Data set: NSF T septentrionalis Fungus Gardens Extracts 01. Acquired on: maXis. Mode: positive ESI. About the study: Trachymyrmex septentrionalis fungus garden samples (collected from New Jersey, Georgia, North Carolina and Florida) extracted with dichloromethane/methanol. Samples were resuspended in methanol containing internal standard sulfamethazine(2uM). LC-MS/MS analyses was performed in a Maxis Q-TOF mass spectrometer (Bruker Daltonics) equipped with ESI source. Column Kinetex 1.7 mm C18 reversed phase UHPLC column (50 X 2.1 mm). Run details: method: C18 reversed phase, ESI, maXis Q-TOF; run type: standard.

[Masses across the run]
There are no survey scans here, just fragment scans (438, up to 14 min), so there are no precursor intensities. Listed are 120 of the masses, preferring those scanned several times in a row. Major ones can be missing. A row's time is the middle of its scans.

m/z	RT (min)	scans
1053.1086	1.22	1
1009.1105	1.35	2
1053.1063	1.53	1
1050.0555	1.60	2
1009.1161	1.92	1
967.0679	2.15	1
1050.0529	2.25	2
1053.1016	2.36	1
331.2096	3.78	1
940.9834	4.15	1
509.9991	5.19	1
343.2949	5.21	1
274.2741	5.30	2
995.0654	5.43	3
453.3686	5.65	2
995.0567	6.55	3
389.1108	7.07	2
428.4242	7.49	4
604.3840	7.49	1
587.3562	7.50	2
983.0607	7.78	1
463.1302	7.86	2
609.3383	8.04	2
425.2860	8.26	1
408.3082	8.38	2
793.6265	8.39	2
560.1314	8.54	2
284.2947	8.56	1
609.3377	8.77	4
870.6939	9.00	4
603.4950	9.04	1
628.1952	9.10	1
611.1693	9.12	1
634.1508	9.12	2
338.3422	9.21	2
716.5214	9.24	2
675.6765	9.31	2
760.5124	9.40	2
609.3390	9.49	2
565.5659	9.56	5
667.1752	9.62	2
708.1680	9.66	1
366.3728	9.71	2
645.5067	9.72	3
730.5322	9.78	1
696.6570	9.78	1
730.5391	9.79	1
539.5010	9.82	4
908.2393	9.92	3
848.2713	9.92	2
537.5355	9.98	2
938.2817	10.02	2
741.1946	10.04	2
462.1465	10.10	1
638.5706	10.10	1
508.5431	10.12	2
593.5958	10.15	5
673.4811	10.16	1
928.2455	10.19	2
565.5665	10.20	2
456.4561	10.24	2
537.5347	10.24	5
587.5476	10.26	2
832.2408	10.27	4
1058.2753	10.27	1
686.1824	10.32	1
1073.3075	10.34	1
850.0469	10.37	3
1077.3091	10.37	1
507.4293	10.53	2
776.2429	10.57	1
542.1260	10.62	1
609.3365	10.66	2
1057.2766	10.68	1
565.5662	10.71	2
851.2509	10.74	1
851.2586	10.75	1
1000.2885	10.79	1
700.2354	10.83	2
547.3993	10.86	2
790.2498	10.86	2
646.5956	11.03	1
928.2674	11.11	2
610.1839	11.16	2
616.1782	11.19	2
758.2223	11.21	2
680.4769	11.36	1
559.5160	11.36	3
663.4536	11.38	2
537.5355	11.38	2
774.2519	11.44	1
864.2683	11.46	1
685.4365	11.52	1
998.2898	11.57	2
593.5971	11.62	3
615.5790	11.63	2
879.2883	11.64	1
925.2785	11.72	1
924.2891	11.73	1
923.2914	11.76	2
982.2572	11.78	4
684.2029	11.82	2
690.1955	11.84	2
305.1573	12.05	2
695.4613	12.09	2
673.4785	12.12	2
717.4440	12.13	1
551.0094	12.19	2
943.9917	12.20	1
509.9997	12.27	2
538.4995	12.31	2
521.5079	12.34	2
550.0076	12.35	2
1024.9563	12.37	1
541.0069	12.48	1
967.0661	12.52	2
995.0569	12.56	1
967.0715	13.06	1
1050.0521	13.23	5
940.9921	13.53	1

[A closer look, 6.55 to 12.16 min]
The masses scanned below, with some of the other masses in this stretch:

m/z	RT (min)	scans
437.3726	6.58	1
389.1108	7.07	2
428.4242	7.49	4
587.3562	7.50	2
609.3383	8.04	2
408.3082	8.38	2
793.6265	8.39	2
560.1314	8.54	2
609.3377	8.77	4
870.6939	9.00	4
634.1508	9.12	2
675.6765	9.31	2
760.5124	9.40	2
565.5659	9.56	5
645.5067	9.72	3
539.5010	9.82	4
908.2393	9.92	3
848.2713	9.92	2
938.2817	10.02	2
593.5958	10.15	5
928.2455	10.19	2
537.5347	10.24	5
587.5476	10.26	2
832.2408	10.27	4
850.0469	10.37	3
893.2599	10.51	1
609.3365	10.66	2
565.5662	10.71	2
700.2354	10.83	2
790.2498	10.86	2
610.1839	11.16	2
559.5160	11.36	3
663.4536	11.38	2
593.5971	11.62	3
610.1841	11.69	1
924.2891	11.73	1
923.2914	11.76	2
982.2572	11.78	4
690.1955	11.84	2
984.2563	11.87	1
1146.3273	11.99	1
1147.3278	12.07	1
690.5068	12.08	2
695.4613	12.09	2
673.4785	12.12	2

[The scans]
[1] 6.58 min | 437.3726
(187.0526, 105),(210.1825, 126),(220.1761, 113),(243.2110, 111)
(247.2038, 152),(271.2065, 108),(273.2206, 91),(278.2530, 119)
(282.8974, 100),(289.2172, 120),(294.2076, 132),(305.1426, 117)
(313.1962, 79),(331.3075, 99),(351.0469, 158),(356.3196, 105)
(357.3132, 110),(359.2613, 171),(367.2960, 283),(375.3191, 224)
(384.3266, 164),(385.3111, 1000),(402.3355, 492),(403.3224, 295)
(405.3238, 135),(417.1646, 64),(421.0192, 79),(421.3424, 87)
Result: Neutral losses: H2O + NH3 to 402.3355. Tentative formulas, best first: C26H49N2O3+ 0.11.

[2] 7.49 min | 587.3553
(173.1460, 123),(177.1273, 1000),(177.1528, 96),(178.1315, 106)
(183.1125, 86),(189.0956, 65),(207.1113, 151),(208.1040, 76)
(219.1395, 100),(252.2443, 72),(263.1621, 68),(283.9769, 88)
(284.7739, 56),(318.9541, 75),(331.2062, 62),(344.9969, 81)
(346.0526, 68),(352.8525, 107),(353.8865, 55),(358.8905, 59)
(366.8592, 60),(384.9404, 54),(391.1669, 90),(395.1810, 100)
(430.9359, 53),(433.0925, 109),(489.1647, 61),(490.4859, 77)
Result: Tentatively Cc1cc(CCC(=O)OCCOCCOCCOC(=O)CCc2cc(C)c(O)c(C(C)(C)C)c2)cc(C(C)(C)C)c1O or a related isomer (C34H50O8, [M+H]+). This scan alone may not settle the call. (p = 0.68).
Fragment ions: 177.1273: C12H17O+
Chance of each structure for C34H50O8 [M+H]+: Cc1cc(CCC(=O)OCCOCCOCCOC(=O)CCc2cc(C)c(O)c(C(C)(C)C)c2)cc(C(C)(C)C)c1O 35%; other 65%

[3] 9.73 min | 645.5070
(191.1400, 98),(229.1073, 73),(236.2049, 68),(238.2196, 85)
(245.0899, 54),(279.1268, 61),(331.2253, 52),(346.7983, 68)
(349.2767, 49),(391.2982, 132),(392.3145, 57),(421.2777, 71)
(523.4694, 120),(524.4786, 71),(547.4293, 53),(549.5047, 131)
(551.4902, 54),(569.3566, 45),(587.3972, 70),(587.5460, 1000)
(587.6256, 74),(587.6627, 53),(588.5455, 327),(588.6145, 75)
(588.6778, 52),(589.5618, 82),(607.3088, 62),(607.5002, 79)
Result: Ion formula probably C40H69O6+. Some main peaks are unassigned, so the spectrum may be mixed.

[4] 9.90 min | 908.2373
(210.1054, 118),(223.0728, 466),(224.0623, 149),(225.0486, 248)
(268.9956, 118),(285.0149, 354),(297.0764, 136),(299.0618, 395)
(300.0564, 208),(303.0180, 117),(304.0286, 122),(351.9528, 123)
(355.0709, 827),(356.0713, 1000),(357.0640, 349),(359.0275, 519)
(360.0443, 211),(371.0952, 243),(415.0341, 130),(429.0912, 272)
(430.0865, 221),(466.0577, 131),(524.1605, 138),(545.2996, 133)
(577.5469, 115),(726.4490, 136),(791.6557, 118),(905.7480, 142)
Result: Reads as siloxane background ion. This scan alone may not settle the call. (p = 0.93)

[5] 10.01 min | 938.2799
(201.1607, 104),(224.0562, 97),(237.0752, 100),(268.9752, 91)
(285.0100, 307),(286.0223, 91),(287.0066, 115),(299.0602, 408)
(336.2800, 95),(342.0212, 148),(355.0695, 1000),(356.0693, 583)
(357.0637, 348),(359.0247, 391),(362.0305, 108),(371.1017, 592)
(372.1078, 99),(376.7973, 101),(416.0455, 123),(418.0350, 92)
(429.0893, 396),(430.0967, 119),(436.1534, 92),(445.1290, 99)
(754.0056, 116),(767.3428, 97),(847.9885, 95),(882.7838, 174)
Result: Reads as siloxane background ion. This scan alone may not settle the call. (p = 0.93)

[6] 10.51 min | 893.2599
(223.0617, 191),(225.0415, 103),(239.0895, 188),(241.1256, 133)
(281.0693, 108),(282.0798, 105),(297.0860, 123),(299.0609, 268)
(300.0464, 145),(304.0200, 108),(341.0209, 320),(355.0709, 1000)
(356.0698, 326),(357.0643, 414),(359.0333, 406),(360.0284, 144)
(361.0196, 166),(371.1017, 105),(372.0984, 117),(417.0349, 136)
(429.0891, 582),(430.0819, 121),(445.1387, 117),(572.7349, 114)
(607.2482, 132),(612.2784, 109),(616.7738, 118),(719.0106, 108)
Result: Reads as siloxane background ion. This scan alone may not settle the call. (p = 0.92)

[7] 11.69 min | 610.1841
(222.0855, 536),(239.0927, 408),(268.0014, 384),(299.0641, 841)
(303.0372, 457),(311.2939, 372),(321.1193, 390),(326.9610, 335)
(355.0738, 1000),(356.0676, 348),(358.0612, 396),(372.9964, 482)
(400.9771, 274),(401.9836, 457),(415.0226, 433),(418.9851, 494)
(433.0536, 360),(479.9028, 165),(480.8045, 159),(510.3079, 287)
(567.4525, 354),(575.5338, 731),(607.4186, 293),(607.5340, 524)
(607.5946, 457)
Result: Reads as siloxane background ion. This scan alone may not settle the call. (p = 0.93)

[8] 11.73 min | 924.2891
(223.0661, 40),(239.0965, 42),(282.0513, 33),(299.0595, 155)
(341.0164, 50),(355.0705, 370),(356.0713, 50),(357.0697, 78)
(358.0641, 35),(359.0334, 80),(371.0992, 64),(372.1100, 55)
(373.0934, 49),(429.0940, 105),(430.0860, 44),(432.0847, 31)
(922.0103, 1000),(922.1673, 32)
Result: Reads as siloxane background ion. This scan alone may not settle the call. (p = 0.93)

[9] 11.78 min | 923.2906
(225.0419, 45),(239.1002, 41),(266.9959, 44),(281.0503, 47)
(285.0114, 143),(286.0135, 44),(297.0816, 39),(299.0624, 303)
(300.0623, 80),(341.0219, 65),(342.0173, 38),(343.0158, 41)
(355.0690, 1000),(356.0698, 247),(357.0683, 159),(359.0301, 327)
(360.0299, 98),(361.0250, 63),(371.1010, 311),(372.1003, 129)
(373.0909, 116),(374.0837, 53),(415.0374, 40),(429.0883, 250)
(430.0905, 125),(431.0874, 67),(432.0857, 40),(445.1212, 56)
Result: Reads as siloxane background ion. (p = 0.95)

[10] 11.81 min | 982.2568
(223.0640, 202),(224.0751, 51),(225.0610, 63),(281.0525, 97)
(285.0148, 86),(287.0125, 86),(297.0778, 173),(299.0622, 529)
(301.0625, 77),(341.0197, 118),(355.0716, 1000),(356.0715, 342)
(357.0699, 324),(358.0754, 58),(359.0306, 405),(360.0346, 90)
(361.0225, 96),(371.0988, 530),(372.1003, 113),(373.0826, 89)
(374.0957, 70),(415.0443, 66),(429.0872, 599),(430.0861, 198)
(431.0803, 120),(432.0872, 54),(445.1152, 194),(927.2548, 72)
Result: Reads as siloxane background ion. (p = 0.95)

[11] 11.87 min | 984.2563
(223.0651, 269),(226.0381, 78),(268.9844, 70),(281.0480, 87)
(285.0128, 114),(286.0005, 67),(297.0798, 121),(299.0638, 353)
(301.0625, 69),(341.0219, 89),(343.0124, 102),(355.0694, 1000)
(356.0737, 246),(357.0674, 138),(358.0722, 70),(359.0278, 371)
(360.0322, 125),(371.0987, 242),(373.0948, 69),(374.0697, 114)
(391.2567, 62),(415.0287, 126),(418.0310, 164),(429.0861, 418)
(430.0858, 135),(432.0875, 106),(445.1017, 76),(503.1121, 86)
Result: Reads as siloxane background ion. (p = 0.95)

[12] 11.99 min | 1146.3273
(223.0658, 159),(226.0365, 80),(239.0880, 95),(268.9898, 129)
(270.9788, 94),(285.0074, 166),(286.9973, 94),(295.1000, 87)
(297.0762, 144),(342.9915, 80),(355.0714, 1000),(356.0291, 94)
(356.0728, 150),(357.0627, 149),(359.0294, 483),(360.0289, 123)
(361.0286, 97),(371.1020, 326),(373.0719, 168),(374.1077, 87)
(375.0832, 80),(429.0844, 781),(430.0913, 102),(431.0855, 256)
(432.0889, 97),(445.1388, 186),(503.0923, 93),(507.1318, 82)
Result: Reads as siloxane background ion. This scan alone may not settle the call. (p = 0.93)

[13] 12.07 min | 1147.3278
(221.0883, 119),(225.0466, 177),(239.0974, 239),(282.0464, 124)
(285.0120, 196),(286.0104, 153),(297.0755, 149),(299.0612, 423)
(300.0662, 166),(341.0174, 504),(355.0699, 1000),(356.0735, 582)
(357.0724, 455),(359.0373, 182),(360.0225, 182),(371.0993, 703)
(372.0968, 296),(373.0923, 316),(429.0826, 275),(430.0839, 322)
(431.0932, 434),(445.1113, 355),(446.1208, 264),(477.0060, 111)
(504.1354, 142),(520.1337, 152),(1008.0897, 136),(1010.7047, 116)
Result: Reads as siloxane background ion. (p = 0.95)

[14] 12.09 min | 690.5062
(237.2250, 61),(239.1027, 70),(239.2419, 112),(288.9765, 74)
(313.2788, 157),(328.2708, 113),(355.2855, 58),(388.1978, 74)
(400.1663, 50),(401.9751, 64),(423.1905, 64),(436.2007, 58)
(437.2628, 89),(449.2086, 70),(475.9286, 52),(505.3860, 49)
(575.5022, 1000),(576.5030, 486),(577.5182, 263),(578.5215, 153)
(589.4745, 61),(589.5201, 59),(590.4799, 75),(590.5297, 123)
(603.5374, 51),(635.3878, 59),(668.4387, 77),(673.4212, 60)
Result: Ion formula C37H73NO8P+; adduct and structure open.

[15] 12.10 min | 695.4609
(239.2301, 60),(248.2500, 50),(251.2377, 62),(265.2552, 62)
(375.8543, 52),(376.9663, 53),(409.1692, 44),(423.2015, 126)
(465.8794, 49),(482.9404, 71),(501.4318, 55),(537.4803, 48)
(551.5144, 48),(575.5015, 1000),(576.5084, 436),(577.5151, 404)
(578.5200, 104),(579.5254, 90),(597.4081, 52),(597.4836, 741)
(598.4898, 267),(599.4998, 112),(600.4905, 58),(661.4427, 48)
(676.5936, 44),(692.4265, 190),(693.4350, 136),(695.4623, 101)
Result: Ion C37H69NaO8P+, likely [M+Na]+ of C37H69O8P; structure open. (p = 0.89).
Fragment ions: 251.2377: C17H31O+; 501.4318: C33H57O3+; 575.5015: C35H68NaO4+; 597.4836: C37H66NaO4+ loss of H3PO4; 599.4998: C37H68NaO4+ loss of HO4P; 695.4623: C37H69NaO8P+ (precursor)

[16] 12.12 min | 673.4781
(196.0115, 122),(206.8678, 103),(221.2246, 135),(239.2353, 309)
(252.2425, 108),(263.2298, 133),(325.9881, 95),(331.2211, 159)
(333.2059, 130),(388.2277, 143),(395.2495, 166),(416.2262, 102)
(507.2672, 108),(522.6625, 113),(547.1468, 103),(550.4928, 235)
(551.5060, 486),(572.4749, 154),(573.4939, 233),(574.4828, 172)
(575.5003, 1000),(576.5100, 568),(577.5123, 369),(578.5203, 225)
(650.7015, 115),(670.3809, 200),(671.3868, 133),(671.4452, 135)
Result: Elutes with scan 15, and together they fit one molecule, C37H69O8P, as [M+Na]+ there and [M+H]+ here. The ion is then C37H70O8P+.

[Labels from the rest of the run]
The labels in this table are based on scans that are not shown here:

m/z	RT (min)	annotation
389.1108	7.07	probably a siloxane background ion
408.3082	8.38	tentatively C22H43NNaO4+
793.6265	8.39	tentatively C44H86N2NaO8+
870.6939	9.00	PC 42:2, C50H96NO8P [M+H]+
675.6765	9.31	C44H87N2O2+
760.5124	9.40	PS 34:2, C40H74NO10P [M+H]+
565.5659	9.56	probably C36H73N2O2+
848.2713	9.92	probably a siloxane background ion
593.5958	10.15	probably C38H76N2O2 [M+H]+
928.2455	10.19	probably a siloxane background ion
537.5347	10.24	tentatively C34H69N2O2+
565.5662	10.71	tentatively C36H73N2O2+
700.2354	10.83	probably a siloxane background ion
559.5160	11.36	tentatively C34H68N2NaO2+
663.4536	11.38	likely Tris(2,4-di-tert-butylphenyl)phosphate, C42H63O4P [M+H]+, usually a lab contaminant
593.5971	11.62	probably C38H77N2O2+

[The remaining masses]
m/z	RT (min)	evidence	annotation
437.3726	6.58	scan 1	not assigned
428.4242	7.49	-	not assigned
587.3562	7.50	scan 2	tentatively Cc1cc(CCC(=O)OCCOCCOCCOC(=O)CCc2cc(C)c(O)c(C(C)(C)C)c2)cc(C(C)(C)C)c1O or an isomer, C34H50O8 [M+H]+, usually a lab contaminant
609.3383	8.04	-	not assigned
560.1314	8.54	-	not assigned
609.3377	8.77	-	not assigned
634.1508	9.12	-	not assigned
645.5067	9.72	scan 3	tentatively C40H69O6+ (the spectrum may be mixed)
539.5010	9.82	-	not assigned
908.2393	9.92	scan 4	probably a siloxane background ion
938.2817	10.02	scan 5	probably a siloxane background ion
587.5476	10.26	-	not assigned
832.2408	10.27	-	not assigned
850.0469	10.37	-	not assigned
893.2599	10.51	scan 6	probably a siloxane background ion
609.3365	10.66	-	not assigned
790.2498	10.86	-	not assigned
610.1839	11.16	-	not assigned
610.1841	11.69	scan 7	probably a siloxane background ion
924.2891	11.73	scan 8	probably a siloxane background ion
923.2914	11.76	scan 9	probably a siloxane background ion
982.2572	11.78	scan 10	probably a siloxane background ion
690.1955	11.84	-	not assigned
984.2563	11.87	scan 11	probably a siloxane background ion
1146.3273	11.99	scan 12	probably a siloxane background ion
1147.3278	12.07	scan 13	probably a siloxane background ion
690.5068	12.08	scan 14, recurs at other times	probably C37H73NO8P+ (perhaps background, or a peak's tail)
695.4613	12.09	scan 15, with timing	probably [M+Na]+ of the molecule that gives 673.4785 (C37H69O8P)
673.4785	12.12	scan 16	probably C37H69O8P [M+H]+

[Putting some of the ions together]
- At 12.12 min, 2 masses probably come from one molecule, C37H69O8P: 673.4785 [M+H]+ and 695.4613 [M+Na]+.